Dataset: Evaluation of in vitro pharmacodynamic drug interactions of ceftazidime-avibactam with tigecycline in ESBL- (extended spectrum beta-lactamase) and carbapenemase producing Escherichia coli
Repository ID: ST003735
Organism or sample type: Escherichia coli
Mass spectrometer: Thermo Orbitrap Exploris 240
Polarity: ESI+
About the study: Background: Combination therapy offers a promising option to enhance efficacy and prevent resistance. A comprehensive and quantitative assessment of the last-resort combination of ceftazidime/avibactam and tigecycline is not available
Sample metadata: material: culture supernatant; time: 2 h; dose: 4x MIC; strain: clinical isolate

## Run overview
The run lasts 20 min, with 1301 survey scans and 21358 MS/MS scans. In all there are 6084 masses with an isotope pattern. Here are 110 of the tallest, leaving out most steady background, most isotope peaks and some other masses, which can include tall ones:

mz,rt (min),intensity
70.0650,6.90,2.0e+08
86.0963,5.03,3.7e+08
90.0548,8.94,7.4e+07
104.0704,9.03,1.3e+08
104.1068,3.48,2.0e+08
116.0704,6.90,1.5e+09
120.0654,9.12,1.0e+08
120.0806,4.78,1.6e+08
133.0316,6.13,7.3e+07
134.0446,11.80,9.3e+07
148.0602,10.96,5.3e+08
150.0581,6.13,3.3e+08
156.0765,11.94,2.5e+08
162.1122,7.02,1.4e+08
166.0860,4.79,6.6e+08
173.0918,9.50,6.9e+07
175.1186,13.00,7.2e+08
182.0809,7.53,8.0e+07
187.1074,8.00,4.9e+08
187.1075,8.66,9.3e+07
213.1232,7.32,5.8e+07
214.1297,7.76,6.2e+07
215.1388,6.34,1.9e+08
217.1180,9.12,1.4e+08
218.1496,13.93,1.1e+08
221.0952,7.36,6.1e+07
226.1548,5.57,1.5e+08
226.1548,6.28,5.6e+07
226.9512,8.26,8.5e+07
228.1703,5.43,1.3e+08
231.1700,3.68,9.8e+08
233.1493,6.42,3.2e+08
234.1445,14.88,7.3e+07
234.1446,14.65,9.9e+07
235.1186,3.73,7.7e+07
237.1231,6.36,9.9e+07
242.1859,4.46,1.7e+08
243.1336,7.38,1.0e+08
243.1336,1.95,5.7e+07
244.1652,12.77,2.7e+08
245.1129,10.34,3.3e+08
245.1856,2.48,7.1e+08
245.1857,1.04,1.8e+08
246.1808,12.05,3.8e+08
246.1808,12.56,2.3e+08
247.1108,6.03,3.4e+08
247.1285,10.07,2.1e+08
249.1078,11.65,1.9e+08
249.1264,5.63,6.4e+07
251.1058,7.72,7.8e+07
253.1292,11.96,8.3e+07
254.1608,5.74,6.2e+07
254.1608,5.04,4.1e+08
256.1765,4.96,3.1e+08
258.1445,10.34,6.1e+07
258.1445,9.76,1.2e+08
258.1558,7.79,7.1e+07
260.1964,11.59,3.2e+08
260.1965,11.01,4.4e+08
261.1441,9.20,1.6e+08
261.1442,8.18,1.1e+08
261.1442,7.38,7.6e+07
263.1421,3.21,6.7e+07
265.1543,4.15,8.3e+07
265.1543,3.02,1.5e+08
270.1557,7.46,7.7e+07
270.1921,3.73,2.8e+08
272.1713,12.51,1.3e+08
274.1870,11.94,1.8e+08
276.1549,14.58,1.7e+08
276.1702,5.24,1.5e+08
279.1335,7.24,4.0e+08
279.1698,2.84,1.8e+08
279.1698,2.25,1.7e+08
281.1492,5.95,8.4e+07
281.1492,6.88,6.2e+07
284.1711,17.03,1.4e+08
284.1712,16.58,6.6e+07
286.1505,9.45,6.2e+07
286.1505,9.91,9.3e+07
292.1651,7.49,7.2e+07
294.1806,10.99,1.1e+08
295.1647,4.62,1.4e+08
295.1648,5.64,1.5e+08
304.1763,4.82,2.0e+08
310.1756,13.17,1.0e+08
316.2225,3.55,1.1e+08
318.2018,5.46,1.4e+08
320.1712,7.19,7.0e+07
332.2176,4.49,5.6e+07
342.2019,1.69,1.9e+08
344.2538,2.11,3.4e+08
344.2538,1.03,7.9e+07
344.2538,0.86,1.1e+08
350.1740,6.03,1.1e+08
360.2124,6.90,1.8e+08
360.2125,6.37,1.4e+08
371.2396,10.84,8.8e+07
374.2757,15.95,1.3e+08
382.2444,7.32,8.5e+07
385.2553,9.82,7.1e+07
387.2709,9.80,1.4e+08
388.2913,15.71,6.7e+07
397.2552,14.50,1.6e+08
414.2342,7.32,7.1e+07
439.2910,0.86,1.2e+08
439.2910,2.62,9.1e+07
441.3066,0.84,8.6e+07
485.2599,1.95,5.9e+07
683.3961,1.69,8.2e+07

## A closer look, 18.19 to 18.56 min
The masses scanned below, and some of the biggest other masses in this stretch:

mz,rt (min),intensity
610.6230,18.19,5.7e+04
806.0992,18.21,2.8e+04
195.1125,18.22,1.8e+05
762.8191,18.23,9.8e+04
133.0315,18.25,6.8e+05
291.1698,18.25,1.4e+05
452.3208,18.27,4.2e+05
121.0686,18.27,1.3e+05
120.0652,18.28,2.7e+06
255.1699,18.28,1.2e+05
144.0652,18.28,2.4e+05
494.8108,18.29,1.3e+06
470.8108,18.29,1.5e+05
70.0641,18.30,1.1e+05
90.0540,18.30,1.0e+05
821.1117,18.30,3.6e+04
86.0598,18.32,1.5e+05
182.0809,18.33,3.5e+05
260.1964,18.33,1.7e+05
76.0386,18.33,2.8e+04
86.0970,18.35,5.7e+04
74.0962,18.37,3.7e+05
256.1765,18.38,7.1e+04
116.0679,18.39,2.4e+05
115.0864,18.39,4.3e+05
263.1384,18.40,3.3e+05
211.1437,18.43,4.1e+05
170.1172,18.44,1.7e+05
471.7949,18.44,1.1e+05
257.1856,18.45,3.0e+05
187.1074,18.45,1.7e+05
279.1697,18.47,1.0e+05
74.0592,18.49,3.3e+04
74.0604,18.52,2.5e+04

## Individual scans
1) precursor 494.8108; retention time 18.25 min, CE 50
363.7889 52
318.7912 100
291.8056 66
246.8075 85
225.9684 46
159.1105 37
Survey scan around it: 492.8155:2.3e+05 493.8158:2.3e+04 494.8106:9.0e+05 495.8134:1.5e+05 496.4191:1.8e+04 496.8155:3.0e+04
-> Reads as inorganic or metal-containing ion. Confidence 0.80.

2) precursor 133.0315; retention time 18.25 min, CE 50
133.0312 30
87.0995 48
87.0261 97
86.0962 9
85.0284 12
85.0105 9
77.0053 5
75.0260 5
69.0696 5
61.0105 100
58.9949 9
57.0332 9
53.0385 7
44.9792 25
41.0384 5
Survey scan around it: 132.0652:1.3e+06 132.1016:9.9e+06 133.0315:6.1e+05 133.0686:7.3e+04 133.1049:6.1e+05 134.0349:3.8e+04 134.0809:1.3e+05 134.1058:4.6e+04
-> C5H9O2S+; most likely C5H8O2S as [M+H]+. No structure assigned. Confidence 0.73. The spectrum may be mixed.
Peak formulas, by exact mass: 41.0384 C3H5+; 44.9792 CHS+; 53.0385 C4H5+; 57.0332 C3H5O+; 58.9949 C2H3S+; 61.0105 C2H5S+; 69.0696 C5H9+; 75.0260 C3H7S+; 77.0053 C2H5OS+; 85.0105 C4H5S+; 85.0284 C4H5O2+; 87.0261 C4H7S+; 133.0312 C5H9O2S+ precursor
Chance of each structure for C5H8O2S [M+H]+: 3-methylsulfanyloxolan-2-one, CSC1CCOC1=O 19%; none of these 81%

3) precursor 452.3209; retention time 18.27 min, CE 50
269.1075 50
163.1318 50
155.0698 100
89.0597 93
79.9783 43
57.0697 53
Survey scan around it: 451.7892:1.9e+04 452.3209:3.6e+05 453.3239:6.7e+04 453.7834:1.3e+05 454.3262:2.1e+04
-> [M+NH4]+ of C22H42O8; probably Bis[2-(2-butoxyethoxy)ethyl] hexandioate, CCCCOCCOCCOC(=O)CCCCC(=O)OCCOCCOCCCC or a near isomer. Confidence 0.80.
Peak formulas, by exact mass: 57.0697 C4H9+; 89.0597 C4H9O2+; 155.0698 C8H11O3+; 163.1318 C8H19O3+
Chance of each structure for C22H42O8 [M+NH4]+: Bis[2-(2-butoxyethoxy)ethyl] hexandioate, CCCCOCCOCCOC(=O)CCCCC(=O)OCCOCCOCCCC 40%; bis[2-(2-butoxyethoxy)ethyl] 3-methylpentanedioate, CCCCOCCOCCOC(=O)CC(C)CC(=O)OCCOCCOCCCC 8%; bis[2-(2-butoxyethoxy)ethyl] 2,3-dimethylbutanedioate, CCCCOCCOCCOC(=O)C(C)C(C)C(=O)OCCOCCOCCCC 4%; bis[2-(2-butoxyethoxy)ethyl] 2-methylpentanedioate, CCCCOCCOCCOC(=O)CCC(C)C(=O)OCCOCCOCCCC 3%; none of these 45%

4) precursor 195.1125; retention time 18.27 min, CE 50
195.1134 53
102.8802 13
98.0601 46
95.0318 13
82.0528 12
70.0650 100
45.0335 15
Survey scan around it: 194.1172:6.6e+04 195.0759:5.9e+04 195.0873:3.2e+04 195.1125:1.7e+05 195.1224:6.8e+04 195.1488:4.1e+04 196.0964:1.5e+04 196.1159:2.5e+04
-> C10H15N2O2+; most likely C10H14N2O2 as [M+H]+. No structure assigned. Confidence 0.88. The spectrum may be mixed.
Peak formulas, by exact mass: 45.0335 C2H5O+; 70.0650 C4H8N+; 98.0601 C5H8NO+; 195.1134 C10H15N2O2+ precursor
Chance of each structure for C10H14N2O2 [M+H]+: O=C1C2CCCN2C(=O)C2CCCN12 46%; CC1=CCN(N2CCC(C)C2=O)C1=O (in silico) 3%; none of these 51%

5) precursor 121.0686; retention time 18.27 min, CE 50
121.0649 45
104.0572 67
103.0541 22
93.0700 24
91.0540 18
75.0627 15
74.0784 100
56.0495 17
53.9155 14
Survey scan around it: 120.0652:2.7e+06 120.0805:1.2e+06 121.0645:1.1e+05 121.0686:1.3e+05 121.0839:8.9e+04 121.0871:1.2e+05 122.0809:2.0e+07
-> The ion is C4H10NO3+. What was isolated is the M+1 isotope of that ion. The spectrum may be mixed.

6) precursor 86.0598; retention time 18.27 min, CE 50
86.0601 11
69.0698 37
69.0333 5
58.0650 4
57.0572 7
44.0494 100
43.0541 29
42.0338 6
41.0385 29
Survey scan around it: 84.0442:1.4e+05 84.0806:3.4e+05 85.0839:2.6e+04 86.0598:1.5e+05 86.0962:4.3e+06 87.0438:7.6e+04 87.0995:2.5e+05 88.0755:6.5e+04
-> C4H8NO+; most likely C4H7NO as [M+H]+. No structure assigned. Confidence 0.90. The spectrum may be mixed.
Peak formulas, by exact mass: 41.0385 C3H5+; 42.0338 C2H4N+; 43.0541 C3H7+; 44.0494 C2H6N+; 69.0333 C4H5O+; 86.0601 C4H8NO+ precursor
Chance of each structure for C4H7NO [M+H]+: pyrrolidin-3-one, O=C1CCNC1 10%; 2-methylazetidin-3-one, CC1NCC1=O 3%; none of these 87%

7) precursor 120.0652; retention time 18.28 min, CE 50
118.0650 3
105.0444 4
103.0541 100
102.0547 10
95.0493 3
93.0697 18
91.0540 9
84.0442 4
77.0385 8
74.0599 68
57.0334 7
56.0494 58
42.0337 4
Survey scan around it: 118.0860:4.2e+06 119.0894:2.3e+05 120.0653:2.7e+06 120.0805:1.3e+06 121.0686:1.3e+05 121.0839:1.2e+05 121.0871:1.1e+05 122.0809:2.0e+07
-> The ion is C4H10NO3+. Confidence 1.00. Class: Carboxylic acids and derivatives.
Peak formulas, by exact mass: 42.0337 C2H4N+; 56.0494 C3H6N+; 57.0334 C3H5O+; 74.0599 C3H8NO+; 84.0442 C4H6NO+; 102.0547 C4H8NO2+

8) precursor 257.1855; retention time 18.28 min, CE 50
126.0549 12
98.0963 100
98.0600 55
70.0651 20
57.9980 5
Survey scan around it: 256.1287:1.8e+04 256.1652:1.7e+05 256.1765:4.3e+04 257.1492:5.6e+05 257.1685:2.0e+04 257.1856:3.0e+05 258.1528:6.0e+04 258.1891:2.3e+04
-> Best ion formula, uncertain: C13H25N2O3+. Confidence 0.83. The spectrum may be mixed.
Peak formulas, by exact mass: 70.0651 C4H8N+; 98.0600 C5H8NO+; 98.0963 C6H12N+; 126.0549 C6H8NO2+

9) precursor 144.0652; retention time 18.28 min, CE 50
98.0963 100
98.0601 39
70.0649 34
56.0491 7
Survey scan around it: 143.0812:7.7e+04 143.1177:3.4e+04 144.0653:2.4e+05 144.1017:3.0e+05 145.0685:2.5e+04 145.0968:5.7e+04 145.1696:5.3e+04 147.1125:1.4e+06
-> C6H10NO3+; most likely C6H9NO3 as [M+H]+. No structure assigned. The spectrum may be mixed.

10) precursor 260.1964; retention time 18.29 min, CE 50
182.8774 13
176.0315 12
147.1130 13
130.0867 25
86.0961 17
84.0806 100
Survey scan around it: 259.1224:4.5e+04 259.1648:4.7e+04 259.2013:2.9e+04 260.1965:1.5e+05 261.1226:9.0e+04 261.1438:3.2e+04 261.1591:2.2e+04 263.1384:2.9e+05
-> [M+H]+ of C12H25N3O3; a weak lead is H-Lys-Leu-OH, CC(C)CC(NC(=O)C(N)CCCCN)C(=O)O or something close to it. Confidence 0.54. Class: Carboxylic acids and derivatives.
Peak formulas, by exact mass: 84.0806 C5H10N+; 86.0961 C5H12N+; 130.0867 C6H12NO2+; 147.1130 C6H15N2O2+

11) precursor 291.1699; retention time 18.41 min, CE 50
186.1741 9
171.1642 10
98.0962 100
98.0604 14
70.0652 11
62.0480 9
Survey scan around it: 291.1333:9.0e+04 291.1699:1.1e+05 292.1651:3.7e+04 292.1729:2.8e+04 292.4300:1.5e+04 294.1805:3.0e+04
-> [M+H]+ of C16H22N2O3; a weak lead is ethyl piperidinoacetylaminobenzoate, CCOC(=O)c1ccc(NC(=O)CN2CCCCC2)cc1 or something close to it. Confidence 0.52. Class: Benzene and substituted derivatives.
Peak formulas, by exact mass: 70.0652 C4H8N+; 98.0604 C5H8NO+; 98.0962 C6H12N+
Chance of each structure for C16H22N2O3 [M+H]+: ethyl piperidinoacetylaminobenzoate, CCOC(=O)c1ccc(NC(=O)CN2CCCCC2)cc1 41%; CN1CCCCC1C(=O)NC(Cc1ccccc1)C(=O)O 5%; none of these 54%

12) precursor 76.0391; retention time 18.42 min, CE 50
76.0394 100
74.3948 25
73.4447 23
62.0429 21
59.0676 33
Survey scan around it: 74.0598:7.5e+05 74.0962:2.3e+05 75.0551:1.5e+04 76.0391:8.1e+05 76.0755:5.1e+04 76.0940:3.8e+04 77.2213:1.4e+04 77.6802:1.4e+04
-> Best ion formula, uncertain: C2H6NO2+. A better scan would help confirm this.

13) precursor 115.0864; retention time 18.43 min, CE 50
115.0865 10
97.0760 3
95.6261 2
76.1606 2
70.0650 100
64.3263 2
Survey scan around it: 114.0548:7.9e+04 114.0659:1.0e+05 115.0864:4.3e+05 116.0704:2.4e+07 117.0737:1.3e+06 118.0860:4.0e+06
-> The ion is C5H11N2O+. Confidence 1.00. Class: Carboxylic acids and derivatives.
Peak formulas, by exact mass: 70.0650 C4H8N+; 115.0865 C5H11N2O+ precursor
Chance of each structure: 3-aminopiperidin-2-one, NC1CCCNC1=O as [M+H]+ 27%; Ornithine, NCCCC(N)C(=O)O as [M+H-H2O]+ 27%; prolinamide, NC(=O)C1CCCN1 as [M+H]+ 7%; none of these 39%

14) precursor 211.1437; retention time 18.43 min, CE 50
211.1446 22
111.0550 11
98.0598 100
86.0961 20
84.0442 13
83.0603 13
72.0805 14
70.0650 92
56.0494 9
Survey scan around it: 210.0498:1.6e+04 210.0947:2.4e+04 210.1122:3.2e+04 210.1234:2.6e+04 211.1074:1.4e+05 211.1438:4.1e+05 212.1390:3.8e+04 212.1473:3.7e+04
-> The ion is C11H19N2O2+. Confidence 1.00. Class: Carboxylic acids and derivatives.
Peak formulas, by exact mass: 56.0494 C3H6N+; 70.0650 C4H8N+; 72.0805 C4H10N+; 83.0603 C4H7N2+; 84.0442 C4H6NO+; 86.0961 C5H12N+; 98.0598 C5H8NO+; 111.0550 C5H7N2O+; 211.1446 C11H19N2O2+ precursor

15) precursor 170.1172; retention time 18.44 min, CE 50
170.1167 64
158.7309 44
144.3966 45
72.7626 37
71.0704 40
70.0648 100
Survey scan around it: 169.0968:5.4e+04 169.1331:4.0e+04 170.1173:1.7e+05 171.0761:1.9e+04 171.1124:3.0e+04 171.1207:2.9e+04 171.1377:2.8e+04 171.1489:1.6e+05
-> The ion is C9H16NO2+. A better scan would help confirm this. Some main peaks are unassigned, so the spectrum may be mixed.

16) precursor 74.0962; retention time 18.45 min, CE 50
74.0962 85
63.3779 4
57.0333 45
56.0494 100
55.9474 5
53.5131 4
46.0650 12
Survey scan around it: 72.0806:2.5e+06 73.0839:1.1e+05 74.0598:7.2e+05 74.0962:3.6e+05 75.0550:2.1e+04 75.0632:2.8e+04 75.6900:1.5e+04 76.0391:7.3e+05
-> Best ion formula, uncertain: C4H12N+. The spectrum may be mixed.

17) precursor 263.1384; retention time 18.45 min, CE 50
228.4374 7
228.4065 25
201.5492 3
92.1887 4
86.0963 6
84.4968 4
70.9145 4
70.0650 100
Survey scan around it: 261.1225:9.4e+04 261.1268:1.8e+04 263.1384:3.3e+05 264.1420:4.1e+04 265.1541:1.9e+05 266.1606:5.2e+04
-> [M+H]+ of C14H18N2O3; a weak lead is Prolylyphenylalanine, O=C(O)C(Cc1ccccc1)NC(=O)C1CCCN1 or something close to it. Confidence 0.63. Class: Carboxylic acids and derivatives. A better scan would help confirm this.
Peak formulas, by exact mass: 70.0650 C4H8N+; 86.0963 C5H12N+

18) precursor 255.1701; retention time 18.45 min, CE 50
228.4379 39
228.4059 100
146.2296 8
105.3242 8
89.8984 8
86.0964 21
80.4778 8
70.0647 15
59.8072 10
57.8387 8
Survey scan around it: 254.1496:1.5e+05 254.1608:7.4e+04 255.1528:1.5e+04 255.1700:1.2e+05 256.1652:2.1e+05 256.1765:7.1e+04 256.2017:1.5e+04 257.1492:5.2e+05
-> Best ion formula, uncertain: C13H23N2O3+. Some main peaks are unassigned, so the spectrum may be mixed.

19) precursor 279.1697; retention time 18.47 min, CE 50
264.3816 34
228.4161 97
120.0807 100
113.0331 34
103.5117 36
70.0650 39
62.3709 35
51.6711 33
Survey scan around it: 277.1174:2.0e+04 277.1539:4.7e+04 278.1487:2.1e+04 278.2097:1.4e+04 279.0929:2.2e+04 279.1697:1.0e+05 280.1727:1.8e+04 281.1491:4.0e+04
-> Best ion formula, uncertain: C15H23N2O3+. Some main peaks are unassigned, so the spectrum may be mixed.

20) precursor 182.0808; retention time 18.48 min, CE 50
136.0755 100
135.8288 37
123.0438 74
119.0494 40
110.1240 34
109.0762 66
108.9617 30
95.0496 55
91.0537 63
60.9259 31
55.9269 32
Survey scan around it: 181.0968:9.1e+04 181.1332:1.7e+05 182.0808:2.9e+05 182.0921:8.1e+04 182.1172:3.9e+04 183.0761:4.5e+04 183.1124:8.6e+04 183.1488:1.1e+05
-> [M+H]+ of C9H11NO3, probably Tyrosine, NC(Cc1ccc(O)cc1)C(=O)O. Confidence 0.89. Class: Carboxylic acids and derivatives.
Peak formulas, by exact mass: 91.0537 C7H7+ benzyl/tropylium; 95.0496 C6H7O+ (*c1ccc(O)cc1); 119.0494 C8H7O+; 123.0438 C7H7O2+; 136.0755 C8H10NO+ tyrosine immonium
Chance of each structure for C9H11NO3 [M+H]+: Tyrosine, NC(Cc1ccc(O)cc1)C(=O)O 89%; none of these 11%

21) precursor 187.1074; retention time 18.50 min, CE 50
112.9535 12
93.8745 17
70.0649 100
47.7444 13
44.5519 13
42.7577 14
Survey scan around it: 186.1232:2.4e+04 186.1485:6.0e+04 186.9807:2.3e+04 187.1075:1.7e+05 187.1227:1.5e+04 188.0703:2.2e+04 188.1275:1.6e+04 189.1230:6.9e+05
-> C8H15N2O3+; most likely C8H14N2O3 as [M+H]+. No structure assigned. Confidence 0.83. Class: Carboxylic acids and derivatives.
Peak formulas, by exact mass: 70.0649 C4H8N+
Chance of each structure for C8H14N2O3 [M+H]+: Alanyl-proline, CC(N)C(=O)N1CCCC1C(=O)O 33%; Methyl prolylglycinate, COC(=O)CNC(=O)C1CCCN1 5%; none of these 62%

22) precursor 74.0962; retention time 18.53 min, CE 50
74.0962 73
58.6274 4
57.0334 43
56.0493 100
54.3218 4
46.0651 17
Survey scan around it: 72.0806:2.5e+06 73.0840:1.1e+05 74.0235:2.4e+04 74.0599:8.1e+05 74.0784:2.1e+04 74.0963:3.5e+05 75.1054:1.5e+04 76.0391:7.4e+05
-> C4H12N+; most likely C4H11N as [M+H]+. No structure assigned. The spectrum may be mixed.

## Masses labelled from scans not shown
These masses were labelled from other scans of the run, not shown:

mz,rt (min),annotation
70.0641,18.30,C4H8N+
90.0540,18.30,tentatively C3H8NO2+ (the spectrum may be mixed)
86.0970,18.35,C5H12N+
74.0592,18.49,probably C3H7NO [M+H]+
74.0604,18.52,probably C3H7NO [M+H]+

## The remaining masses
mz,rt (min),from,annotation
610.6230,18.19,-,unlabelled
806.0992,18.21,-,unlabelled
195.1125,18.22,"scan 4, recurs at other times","probably C10H14N2O2 [M+H]+ (the spectrum may be mixed) (perhaps background, or a peak's tail)"
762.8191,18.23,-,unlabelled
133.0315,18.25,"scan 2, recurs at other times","probably C5H8O2S [M+H]+ (the spectrum may be mixed) (perhaps background, or a peak's tail)"
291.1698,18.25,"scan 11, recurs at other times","tentatively ethyl piperidinoacetylaminobenzoate or an isomer, C16H22N2O3 [M+H]+ (perhaps background, or a peak's tail)"
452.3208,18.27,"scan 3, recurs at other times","likely Bis[2-(2-butoxyethoxy)ethyl] hexandioate or an isomer, C22H42O8 [M+NH4]+, usually a lab contaminant (perhaps background, or a peak's tail)"
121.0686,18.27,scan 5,perhaps an isotope peak of C4H10NO3+
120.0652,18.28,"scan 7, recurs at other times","C4H10NO3+ (perhaps background, or a peak's tail)"
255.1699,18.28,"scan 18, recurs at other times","tentatively C13H23N2O3+ (the spectrum may be mixed) (perhaps background, or a peak's tail)"
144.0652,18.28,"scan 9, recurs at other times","probably C6H9NO3 [M+H]+ (the spectrum may be mixed) (perhaps background, or a peak's tail)"
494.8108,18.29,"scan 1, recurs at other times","probably an inorganic or metal-containing ion (perhaps background, or a peak's tail)"
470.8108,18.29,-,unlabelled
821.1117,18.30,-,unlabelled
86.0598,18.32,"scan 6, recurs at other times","probably C4H7NO [M+H]+ (the spectrum may be mixed) (perhaps background, or a peak's tail)"
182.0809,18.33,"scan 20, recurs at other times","likely Tyrosine, C9H11NO3 [M+H]+ (perhaps background, or a peak's tail)"
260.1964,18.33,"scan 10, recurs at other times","tentatively H-Lys-Leu-OH or an isomer, C12H25N3O3 [M+H]+ (perhaps background, or a peak's tail)"
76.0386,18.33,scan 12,tentatively C2H6NO2+
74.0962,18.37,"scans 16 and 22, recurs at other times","probably C4H11N [M+H]+ (the spectrum may be mixed) (perhaps background, or a peak's tail)"
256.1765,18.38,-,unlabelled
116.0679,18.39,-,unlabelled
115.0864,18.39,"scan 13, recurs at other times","C5H11N2O+ (perhaps background, or a peak's tail)"
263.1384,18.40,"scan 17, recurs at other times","tentatively Prolylyphenylalanine or an isomer, C14H18N2O3 [M+H]+ (perhaps background, or a peak's tail)"
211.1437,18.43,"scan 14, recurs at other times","C11H19N2O2+ (perhaps background, or a peak's tail)"
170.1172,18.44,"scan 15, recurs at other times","probably C9H16NO2+ (the spectrum may be mixed) (perhaps background, or a peak's tail)"
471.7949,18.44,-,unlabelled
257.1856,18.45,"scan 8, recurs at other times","tentatively C13H25N2O3+ (the spectrum may be mixed) (perhaps background, or a peak's tail)"
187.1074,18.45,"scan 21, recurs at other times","probably C8H14N2O3 [M+H]+ (perhaps background, or a peak's tail)"
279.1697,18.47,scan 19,tentatively C15H23N2O3+ (the spectrum may be mixed)